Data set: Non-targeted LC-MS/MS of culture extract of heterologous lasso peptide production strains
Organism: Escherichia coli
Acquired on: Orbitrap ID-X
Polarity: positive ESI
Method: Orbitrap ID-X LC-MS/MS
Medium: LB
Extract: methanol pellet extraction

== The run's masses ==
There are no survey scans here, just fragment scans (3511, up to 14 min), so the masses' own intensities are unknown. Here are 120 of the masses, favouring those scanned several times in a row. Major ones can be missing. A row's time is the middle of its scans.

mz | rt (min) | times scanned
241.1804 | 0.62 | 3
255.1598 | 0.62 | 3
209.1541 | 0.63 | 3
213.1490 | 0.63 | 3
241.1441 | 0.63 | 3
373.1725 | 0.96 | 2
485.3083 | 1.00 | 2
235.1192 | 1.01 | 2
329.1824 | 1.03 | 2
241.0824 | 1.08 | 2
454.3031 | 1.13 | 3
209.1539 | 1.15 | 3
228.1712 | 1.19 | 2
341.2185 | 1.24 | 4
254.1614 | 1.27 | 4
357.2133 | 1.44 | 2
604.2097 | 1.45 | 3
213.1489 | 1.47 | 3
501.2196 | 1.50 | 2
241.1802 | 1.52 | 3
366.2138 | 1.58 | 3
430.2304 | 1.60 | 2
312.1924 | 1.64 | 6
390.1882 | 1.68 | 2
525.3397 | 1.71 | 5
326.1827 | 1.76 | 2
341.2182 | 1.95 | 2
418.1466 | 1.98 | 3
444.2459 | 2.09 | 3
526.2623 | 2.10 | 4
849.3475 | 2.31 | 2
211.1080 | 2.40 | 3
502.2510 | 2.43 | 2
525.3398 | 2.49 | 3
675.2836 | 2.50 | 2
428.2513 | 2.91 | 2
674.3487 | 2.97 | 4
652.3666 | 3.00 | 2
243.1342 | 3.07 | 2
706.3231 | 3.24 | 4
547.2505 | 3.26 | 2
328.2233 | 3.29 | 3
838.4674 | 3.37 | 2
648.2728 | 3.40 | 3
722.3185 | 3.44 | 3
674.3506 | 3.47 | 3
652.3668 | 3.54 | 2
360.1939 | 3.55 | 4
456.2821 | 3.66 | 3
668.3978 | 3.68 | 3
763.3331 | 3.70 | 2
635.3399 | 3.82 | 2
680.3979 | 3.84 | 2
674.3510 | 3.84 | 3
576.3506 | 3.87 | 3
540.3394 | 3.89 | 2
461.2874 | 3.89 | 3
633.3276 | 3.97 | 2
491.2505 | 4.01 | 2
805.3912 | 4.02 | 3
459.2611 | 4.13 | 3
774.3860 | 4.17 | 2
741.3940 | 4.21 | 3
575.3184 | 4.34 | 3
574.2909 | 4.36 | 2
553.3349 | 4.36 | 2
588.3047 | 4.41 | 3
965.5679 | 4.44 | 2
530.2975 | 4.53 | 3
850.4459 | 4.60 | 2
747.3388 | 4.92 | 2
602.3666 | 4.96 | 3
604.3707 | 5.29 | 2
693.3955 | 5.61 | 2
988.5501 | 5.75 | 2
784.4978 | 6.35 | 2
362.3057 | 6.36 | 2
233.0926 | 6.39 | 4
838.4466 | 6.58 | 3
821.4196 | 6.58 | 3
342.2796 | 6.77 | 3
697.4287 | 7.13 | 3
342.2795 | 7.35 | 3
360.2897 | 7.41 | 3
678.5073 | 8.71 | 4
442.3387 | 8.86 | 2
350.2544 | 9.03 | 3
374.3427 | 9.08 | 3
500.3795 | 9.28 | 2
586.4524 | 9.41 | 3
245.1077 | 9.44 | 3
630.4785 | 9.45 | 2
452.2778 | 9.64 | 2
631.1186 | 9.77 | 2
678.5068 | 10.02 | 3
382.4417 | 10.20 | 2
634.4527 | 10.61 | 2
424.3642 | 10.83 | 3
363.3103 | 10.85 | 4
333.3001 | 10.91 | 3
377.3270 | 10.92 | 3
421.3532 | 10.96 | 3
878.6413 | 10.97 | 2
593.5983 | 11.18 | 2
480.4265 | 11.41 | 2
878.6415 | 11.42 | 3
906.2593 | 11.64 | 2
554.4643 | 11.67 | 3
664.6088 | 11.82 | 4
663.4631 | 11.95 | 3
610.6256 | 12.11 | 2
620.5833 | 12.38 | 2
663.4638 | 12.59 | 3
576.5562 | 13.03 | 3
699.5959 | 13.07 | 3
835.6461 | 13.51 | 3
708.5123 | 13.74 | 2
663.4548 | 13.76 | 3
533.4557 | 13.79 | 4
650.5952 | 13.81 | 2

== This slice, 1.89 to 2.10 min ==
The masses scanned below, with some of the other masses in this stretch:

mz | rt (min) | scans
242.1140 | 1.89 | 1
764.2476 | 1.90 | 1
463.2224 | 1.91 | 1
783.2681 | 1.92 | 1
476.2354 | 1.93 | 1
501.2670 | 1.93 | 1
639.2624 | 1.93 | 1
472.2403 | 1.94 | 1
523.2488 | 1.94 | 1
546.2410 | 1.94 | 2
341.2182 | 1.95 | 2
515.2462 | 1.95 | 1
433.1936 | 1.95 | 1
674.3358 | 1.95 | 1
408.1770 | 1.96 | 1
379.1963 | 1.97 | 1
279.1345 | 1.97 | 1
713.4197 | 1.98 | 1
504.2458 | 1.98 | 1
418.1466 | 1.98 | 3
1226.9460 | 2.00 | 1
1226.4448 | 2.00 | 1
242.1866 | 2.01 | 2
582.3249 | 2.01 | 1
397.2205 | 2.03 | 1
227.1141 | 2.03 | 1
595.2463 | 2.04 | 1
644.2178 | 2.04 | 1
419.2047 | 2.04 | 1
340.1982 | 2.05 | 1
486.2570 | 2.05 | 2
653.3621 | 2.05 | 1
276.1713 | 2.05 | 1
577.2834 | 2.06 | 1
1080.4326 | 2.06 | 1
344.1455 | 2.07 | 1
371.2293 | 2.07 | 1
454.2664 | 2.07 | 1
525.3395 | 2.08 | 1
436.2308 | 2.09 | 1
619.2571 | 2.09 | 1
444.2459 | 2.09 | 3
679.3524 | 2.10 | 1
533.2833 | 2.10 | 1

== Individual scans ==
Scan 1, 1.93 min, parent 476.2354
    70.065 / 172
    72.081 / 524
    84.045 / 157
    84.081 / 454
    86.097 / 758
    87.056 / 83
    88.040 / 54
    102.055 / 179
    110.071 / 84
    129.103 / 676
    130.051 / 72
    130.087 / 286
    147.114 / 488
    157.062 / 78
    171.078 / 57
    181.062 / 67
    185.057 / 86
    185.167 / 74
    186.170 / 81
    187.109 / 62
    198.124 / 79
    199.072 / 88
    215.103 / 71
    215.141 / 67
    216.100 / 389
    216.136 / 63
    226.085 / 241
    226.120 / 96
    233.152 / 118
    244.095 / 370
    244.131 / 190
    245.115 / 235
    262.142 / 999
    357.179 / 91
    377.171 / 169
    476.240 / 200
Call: Likely formula C19H33N5O9 ([M+H]+, ion C19H34N5O9+). Estimated probability 0.94.
Chance of each structure for C19H33N5O9 [M+H]+:
CC(C)C(N)C(=O)NC(CC(=O)O)C(=O)NC(CC(=O)O)C(=O)NC(CCCCN)C(=O)O (in silico) 0.19
something else 0.81
Annotated peaks:
70.065: C4H8N+
72.081: C4H10N+
84.045: C4H6NO+
84.081: C5H10N+
86.097: C5H12N+
87.056: C3H7N2O+
88.040: C3H6NO2+
102.055: C4H8NO2+
110.071: C5H8N3+
129.103: C6H13N2O+
130.051: C5H8NO3+
187.109: C8H15N2O3+
198.124: C9H16N3O2+
199.072: C8H11N2O4+
215.103: C9H15N2O4+
216.100: C11H12N4O+•
226.085: C12H10N4O+•
233.152: C13H19N3O+•
244.095: C12H12N4O2+•
245.115: C13H15N3O2+•
262.142: C13H18N4O2+•
476.240: C19H34N5O9+ (precursor)

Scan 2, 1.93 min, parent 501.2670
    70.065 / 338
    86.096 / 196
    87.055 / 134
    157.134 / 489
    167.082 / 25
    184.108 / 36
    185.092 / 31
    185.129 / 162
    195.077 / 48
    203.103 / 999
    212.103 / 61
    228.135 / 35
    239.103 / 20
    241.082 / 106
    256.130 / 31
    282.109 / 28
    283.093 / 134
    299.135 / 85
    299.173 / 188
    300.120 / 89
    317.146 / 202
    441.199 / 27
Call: Likely formula C21H36N6O8 ([M+H]+, ion C21H37N6O8+). Estimated probability 0.99.
Chance of each structure for C21H36N6O8 [M+H]+:
CC(C)CC(NC(=O)C(C)N)C(=O)NC(CC(N)=O)C(=O)N1CCCC1C(=O)NC(CO)C(=O)O (in silico) 0.16
CC(C)CC(NC(=O)C(C)N)C(=O)NC(CC(N)=O)C(=O)NC(CO)C(=O)N1CCCC1C(=O)O 0.03
something else 0.81
Annotated peaks:
70.065: C4H8N+
86.096: C5H12N+
87.055: C3H7N2O+
157.134: C8H17N2O+
185.129: C9H17N2O2+
195.077: C9H11N2O3+
212.103: C9H14N3O3+
283.093: C12H15N2O6+
299.135: C12H19N4O5+
317.146: C12H21N4O6+ (C9H16N2O2 lost)

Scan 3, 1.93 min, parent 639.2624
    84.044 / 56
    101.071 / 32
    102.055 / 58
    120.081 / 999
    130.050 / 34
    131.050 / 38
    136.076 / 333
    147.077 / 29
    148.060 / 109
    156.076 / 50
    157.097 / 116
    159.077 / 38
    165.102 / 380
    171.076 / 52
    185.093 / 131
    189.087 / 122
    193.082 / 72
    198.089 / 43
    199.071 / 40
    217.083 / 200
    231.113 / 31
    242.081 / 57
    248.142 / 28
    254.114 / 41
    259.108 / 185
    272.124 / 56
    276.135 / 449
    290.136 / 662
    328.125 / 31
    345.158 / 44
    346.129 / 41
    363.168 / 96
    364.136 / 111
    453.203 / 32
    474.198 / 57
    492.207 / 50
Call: Low-mass fragments fit 171.076 C7H11N2O3+, 165.102 C9H13N2O+, 157.097 C7H13N2O2+, 148.060 C5H10NO4+, 136.076 C8H10NO+, 120.081 C8H10N+, 102.055 C4H8NO2+, 84.044 C4H6NO+. Often a marker: 136.076 (tyrosine immonium), 120.081 (phenylalanine immonium); isomers are possible. Candidate ion formulas, none certain: C26H43N2O16+ 0.13.

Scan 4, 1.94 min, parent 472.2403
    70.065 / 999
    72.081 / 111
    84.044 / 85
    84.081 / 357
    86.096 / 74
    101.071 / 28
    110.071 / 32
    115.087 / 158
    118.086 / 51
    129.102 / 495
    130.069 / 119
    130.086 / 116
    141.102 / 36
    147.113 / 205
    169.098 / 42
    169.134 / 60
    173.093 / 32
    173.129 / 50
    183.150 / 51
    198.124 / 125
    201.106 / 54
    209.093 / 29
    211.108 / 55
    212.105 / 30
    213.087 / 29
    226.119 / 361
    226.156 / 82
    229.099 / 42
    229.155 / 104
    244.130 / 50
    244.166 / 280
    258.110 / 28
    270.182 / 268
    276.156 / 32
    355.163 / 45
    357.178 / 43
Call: Likely formula C20H33N5O8 ([M+H]+, ion C20H34N5O8+). Estimated probability 0.96.
Annotated peaks:
70.065: C4H8N+
72.081: C4H10N+
84.044: C4H6NO+
84.081: C5H10N+
86.096: C5H12N+
115.087: C5H11N2O+
118.086: C5H12NO2+
129.102: C6H13N2O+
130.086: C6H12NO2+
147.113: C6H15N2O2+
169.098: C8H13N2O2+
169.134: C9H17N2O+
173.129: C8H17N2O2+
183.150: C10H19N2O+
198.124: C9H16N3O2+
211.108: C10H15N2O3+
226.119: C10H16N3O3+
229.155: C11H21N2O3+
244.166: C11H22N3O3+

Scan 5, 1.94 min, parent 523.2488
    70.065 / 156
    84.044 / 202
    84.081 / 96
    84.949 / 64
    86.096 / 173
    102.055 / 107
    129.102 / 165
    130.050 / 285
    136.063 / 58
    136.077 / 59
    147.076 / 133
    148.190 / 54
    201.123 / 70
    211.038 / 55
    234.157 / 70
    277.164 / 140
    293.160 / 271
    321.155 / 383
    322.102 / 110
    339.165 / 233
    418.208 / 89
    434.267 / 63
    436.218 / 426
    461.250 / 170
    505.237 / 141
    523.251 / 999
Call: Appears at about the same time as scan 2, and the two masses fit one molecule, C21H36N6O8, as [M+H]+ there and [M+Na]+ here. So this ion is probably C21H36N6NaO8+.
Annotated peaks:
70.065: C4H8N+
84.044: C4H6NO+
84.081: C5H10N+
86.096: C5H12N+
102.055: C4H8NO2+
129.102: C6H13N2O+
130.050: C5H8NO3+
147.076: C5H11N2O3+
201.123: C9H17N2O3+
211.038: C13H7O3+
234.157: C11H21N3NaO+
339.165: C15H23N4O5+ (C6H13N2NaO3 lost)
418.208: C20H28N5O5+
505.237: C21H34N6NaO7+ (H2O lost)
523.251: C21H36N6NaO8+ (precursor)

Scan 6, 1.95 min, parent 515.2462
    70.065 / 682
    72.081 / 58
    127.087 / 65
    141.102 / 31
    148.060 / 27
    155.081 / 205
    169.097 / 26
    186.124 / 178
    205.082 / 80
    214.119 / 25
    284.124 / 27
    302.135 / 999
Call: Likely formula C21H34N6O9 ([M+H]+, ion C21H35N6O9+). Estimated probability 1.00.
Chance of each structure for C21H34N6O9 [M+H]+:
CC(C)C(NC(=O)C(N)CC(N)=O)C(=O)N1CCCC1C(=O)NCC(=O)NC(CCC(=O)O)C(=O)O (in silico) 0.21
something else 0.79
Annotated peaks:
70.065: C4H8N+
72.081: C4H10N+
127.087: C6H11N2O+
155.081: C7H11N2O2+
186.124: C8H16N3O2+
205.082: C7H13N2O5+
302.135: C12H20N3O6+

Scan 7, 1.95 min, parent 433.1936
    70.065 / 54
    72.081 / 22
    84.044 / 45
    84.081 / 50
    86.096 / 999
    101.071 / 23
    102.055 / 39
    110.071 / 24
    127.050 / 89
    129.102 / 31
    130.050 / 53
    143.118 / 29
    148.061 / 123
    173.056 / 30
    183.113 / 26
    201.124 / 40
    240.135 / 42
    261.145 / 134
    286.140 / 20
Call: Likely formula C17H28N4O9 ([M+H]+, ion C17H29N4O9+). Estimated probability 0.98.
Chance of each structure for C17H28N4O9 [M+H]+:
CC(C)CC(NC(=O)C(CC(=O)O)NC(=O)CN)C(=O)NC(CCC(=O)O)C(=O)O (in silico) 0.19
something else 0.81
Annotated peaks:
70.065: C4H8N+
84.044: C4H6NO+
84.081: C5H10N+
86.096: C5H12N+
127.050: C5H7N2O2+
130.050: C5H8NO3+
148.061: C5H10NO4+
261.145: C11H21N2O5+ (C6H8N2O4 lost)

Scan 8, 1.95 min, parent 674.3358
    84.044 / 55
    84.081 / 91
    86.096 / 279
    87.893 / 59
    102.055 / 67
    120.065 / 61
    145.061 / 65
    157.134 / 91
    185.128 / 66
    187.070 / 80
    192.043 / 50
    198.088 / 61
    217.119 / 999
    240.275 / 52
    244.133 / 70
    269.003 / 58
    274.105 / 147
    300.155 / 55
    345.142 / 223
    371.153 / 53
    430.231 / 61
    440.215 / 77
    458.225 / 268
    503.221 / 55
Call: Low-mass fragments fit 157.134 C8H17N2O+, 145.061 C5H9N2O3+, 120.065 C4H10NO3+, 102.055 C4H8NO2+, 86.096 C5H12N+, 84.081 C5H10N+, 84.044 C4H6NO+. Often a marker: 86.096 (leucine or isoleucine immonium); isomers are possible.

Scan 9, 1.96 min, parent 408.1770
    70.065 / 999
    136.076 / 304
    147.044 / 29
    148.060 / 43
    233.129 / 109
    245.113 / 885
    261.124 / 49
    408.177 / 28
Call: [M+H]+ of C19H25N3O7; probably Tyr-Pro-Glu, NC(Cc1ccc(O)cc1)C(=O)N1CCCC1C(=O)NC(CCC(=O)O)C(=O)O or a near isomer. Estimated probability 0.77.
Annotated peaks:
70.065: C4H8N+
136.076: C8H10NO+
148.060: C5H10NO4+
233.129: C13H17N2O2+ (C6H9NO5 lost)
245.113: C10H17N2O5+ (C9H9NO2 lost)
261.124: C14H17N2O3+ (C5H9NO4 lost)
408.177: C19H26N3O7+ (precursor)

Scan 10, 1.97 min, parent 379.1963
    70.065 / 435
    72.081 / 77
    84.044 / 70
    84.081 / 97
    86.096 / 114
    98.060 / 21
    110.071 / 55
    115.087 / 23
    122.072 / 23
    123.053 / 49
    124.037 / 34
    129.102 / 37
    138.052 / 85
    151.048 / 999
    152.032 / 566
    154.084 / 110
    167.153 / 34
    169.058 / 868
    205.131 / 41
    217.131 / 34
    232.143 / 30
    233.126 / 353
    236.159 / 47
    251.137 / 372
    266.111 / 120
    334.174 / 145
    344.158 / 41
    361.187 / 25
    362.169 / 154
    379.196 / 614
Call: Likely formula C16H28N4O5 ([M+Na]+, ion C16H28N4NaO5+). Estimated probability 0.97.
Annotated peaks:
70.065: C4H8N+
72.081: C4H10N+
84.044: C4H6NO+
84.081: C5H10N+
86.096: C5H12N+
110.071: C5H8N3+
123.053: C4H8N2NaO+
138.052: C5H9NNaO2+
151.048: C5H8N2NaO2+
152.032: C5H7NNaO3+
154.084: C6H13NNaO2+
169.058: C5H10N2NaO3+
205.131: C10H18N2NaO+ (C6H10N2O4 lost)
233.126: C11H18N2NaO2+ (C5H10N2O3 lost)
251.137: C11H20N2NaO3+ (C5H8N2O2 lost)
266.111: C10H17N3NaO4+ (C6H11NO lost)
334.174: C15H25N3NaO4+ (CH3NO lost)
362.169: C16H25N3NaO5+ (NH3 lost)
379.196: C16H28N4NaO5+ (precursor)

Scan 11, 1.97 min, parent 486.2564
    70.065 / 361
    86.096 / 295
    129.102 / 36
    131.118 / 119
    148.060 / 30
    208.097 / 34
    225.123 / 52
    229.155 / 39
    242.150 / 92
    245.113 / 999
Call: Composition C21H36N5O8+; not identified further. Estimated probability 1.00.
Annotated peaks:
70.065: C4H8N+
86.096: C5H12N+
131.118: C6H15N2O+
225.123: C11H17N2O3+
242.150: C11H20N3O3+
245.113: C10H17N2O5+

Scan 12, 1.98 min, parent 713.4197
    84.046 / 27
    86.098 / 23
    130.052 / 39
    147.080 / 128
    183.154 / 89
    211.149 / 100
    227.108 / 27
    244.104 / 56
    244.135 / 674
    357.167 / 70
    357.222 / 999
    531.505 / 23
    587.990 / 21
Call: Appears at about the same time as scan 10, and together they fit one molecule, C16H28N4O5, as [M+Na]+ there and [2M+H]+ here. That would make the ion C32H57N8O10+.
Annotated peaks:
147.080: C10H11O+
244.104: C8H14N5O4+
357.167: C17H21N6O3+

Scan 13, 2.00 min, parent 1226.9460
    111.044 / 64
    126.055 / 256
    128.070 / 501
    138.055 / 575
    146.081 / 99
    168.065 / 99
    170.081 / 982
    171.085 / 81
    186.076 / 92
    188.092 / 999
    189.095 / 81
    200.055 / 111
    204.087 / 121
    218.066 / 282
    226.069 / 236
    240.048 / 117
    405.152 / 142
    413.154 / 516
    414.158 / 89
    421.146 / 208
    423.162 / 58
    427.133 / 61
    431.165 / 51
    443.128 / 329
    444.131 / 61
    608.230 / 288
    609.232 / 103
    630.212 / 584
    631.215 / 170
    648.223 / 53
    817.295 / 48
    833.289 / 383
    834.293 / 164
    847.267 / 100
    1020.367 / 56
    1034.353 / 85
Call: Low-mass fragments fit 170.081 C8H12NO3+, 168.065 C8H10NO3+, 146.081 C6H12NO3+, 138.055 C7H8NO2+, 128.070 C6H10NO2+, 126.055 C6H8NO2+, 111.044 C6H7O2+.

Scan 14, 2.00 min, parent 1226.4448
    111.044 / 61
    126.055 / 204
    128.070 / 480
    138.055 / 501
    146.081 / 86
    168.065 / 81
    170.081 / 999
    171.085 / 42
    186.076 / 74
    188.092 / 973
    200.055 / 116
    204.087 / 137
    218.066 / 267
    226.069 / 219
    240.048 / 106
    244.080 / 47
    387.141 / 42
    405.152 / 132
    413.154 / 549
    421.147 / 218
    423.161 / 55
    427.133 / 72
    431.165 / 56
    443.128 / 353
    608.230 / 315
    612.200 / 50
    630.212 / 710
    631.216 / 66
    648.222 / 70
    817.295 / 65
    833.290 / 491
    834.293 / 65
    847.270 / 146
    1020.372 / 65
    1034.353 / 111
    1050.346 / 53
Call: Low-mass fragments fit 170.081 C8H12NO3+, 168.065 C8H10NO3+, 146.081 C6H12NO3+, 138.055 C7H8NO2+, 128.070 C6H10NO2+, 126.055 C6H8NO2+, 111.044 C6H7O2+.

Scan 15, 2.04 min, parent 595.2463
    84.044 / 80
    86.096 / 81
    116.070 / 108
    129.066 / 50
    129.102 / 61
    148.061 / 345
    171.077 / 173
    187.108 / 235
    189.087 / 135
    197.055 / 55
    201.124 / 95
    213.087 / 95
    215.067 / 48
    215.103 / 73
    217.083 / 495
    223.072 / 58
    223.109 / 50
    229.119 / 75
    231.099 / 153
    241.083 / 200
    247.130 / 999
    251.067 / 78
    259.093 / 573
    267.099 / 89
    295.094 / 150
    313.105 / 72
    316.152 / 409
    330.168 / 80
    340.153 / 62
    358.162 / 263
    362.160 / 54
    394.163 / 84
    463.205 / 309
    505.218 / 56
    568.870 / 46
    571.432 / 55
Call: Low-mass fragments fit 148.061 C5H10NO4+, 129.102 C6H13N2O+, 129.066 C5H9N2O2+, 116.070 C5H10NO2+, 86.096 C5H12N+, 84.044 C4H6NO+.

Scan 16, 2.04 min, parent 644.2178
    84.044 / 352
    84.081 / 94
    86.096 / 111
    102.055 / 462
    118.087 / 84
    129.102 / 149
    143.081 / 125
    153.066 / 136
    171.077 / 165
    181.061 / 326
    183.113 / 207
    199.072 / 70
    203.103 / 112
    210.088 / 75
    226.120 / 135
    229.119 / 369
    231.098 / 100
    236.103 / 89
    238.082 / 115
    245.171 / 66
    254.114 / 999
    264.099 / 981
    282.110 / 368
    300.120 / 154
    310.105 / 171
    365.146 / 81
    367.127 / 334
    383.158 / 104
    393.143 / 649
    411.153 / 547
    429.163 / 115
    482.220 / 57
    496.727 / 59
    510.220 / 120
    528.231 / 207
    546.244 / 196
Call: Likely formula C22H38N5O15P ([M+H]+, ion C22H39N5O15P+). Estimated probability 0.77.
Annotated peaks:
84.044: C4H6NO+
84.081: C5H10N+
86.096: C5H12N+
102.055: C4H8NO2+
118.087: C5H12NO2+
129.102: C6H13N2O+
143.081: C6H11N2O2+
153.066: C7H9N2O2+
171.077: C7H11N2O3+
181.061: C8H9N2O3+
183.113: C9H15N2O2+
199.072: C8H11N2O4+
203.103: C8H15N2O4+
210.088: C7H17NO4P+
226.120: C8H21NO4P+
231.098: C9H15N2O5+
236.103: C11H14N3O3+
238.082: C10H12N3O4+
264.099: C10H19NO5P+
300.120: C10H23NO7P+
310.105: C11H21NO7P+
367.127: C13H24N2O8P+
383.158: C14H28N2O8P+
393.143: C15H26N2O8P+
411.153: C15H28N2O9P+
510.220: C20H37N3O10P+ (C2H2N2O5 lost)
528.231: C20H39N3O11P+ (C2N2O4 lost)

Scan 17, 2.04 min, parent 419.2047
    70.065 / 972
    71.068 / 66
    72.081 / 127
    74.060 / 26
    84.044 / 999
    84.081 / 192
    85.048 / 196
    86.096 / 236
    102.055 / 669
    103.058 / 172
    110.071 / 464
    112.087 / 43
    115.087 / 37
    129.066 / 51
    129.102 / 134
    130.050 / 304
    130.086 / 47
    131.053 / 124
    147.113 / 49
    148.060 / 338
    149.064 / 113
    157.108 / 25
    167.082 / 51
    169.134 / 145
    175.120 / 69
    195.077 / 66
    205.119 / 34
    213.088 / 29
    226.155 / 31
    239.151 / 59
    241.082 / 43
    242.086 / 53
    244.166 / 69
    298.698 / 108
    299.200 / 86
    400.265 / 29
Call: Tentative composition C19H27N6O5+. This ion alone may not settle the call. Estimated probability 0.69.
Annotated peaks:
70.065: C4H8N+
72.081: C4H10N+
84.044: C4H6NO+
84.081: C5H10N+
86.096: C5H12N+
102.055: C4H8NO2+
110.071: C5H8N3+
112.087: C5H10N3+
129.066: C5H9N2O2+
129.102: C6H13N2O+
130.050: C5H8NO3+
130.086: C6H12NO2+
147.113: C6H15N2O2+
148.060: C5H10NO4+
167.082: C8H11N2O2+
169.134: C9H17N2O+
175.120: C6H15N4O2+
239.151: C11H19N4O2+ (C8H8N2O3 lost)
241.082: C10H13N2O5+ (C9H14N4 lost)
244.166: C11H22N3O3+ (C8H5N3O2 lost)

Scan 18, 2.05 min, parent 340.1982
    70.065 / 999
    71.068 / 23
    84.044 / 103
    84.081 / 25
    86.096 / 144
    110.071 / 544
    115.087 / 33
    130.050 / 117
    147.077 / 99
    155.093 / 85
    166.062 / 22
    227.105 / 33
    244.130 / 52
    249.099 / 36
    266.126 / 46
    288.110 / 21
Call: Tentatively CC(C)CC(N)C(=O)NC(Cc1cnc[nH]1)C(=O)NC(C)C(=O)O or a related isomer (C15H25N5O4, [M+H]+). Estimated probability 0.50.
Annotated peaks:
70.065: C4H8N+
84.044: C4H6NO+
86.096: C5H12N+
110.071: C5H8N3+
130.050: C5H8NO3+
147.077: C5H11N2O3+ (C10H15N3O lost)
155.093: C6H11N4O+ (C9H15NO3 lost)

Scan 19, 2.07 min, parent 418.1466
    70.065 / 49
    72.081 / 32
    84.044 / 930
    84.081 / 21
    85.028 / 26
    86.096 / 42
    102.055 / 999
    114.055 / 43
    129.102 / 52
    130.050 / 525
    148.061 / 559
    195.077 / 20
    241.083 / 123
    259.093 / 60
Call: Likely formula C16H23N3O10 ([M+H]+, ion C16H24N3O10+). Estimated probability 0.80.
Annotated peaks:
70.065: C4H8N+
84.044: C4H6NO+
86.096: C5H12N+
102.055: C4H8NO2+
114.055: C5H8NO2+
129.102: C6H13N2O+
130.050: C5H8NO3+
148.061: C5H10NO4+
241.083: C10H13N2O5+ (C6H11NO5 lost)
259.093: C10H15N2O6+ (C6H9NO4 lost)

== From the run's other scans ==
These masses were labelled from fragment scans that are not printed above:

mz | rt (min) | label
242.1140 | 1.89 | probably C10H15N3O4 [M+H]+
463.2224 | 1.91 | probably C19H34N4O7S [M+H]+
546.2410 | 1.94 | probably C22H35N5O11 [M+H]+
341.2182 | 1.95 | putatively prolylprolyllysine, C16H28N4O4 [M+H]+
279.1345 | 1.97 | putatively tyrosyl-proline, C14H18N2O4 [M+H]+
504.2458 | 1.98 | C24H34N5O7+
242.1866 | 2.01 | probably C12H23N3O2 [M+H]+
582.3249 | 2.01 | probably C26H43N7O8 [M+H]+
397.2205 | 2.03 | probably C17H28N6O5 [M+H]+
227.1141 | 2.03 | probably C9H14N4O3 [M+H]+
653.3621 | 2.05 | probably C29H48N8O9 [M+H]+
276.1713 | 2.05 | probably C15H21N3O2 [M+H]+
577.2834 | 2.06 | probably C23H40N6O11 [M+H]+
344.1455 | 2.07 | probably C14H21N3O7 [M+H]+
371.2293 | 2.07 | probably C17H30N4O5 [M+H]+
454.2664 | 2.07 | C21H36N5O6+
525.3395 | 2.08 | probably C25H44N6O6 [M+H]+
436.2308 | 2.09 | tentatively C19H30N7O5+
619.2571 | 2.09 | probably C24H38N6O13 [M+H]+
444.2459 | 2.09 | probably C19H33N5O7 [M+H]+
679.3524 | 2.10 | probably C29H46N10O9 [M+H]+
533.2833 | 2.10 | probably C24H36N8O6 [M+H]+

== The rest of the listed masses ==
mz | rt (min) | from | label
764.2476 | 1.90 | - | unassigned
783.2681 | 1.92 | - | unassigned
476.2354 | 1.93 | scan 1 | probably C19H33N5O9 [M+H]+
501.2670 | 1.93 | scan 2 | probably C21H36N6O8 [M+H]+
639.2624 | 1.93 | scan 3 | unassigned
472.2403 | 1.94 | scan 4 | probably C20H33N5O8 [M+H]+
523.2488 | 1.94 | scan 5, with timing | probably [M+Na]+ of the molecule that gives 501.2670 (C21H36N6O8)
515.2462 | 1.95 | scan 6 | probably C21H34N6O9 [M+H]+
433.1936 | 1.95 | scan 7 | probably C17H28N4O9 [M+H]+
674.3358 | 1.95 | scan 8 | unassigned
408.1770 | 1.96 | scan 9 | likely Tyr-Pro-Glu or an isomer, C19H25N3O7 [M+H]+
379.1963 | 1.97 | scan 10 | probably C16H28N4O5 [M+Na]+
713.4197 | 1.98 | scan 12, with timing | probably [2M+H]+ of the molecule that gives 379.1963 (C16H28N4O5)
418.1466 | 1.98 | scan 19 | probably C16H23N3O10 [M+H]+
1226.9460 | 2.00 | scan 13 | unassigned
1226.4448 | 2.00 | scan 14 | unassigned
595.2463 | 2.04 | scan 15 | unassigned
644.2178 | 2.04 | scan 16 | probably C22H38N5O15P [M+H]+
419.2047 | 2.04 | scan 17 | tentatively C19H27N6O5+
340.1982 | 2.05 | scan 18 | tentatively CC(C)CC(N)C(=O)NC(Cc1cnc[nH]1)C(=O)NC(C)C(=O)O or an isomer, C15H25N5O4 [M+H]+
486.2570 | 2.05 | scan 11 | C21H36N5O8+
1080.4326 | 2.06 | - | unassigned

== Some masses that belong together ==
- At 1.93 min, 2 masses probably come from one molecule, C21H36N6O8: 501.2670 [M+H]+ and 523.2488 [M+Na]+.
- At 1.97 min, 2 masses probably come from one molecule, C16H28N4O5: 379.1963 [M+Na]+ and 713.4197 [2M+H]+.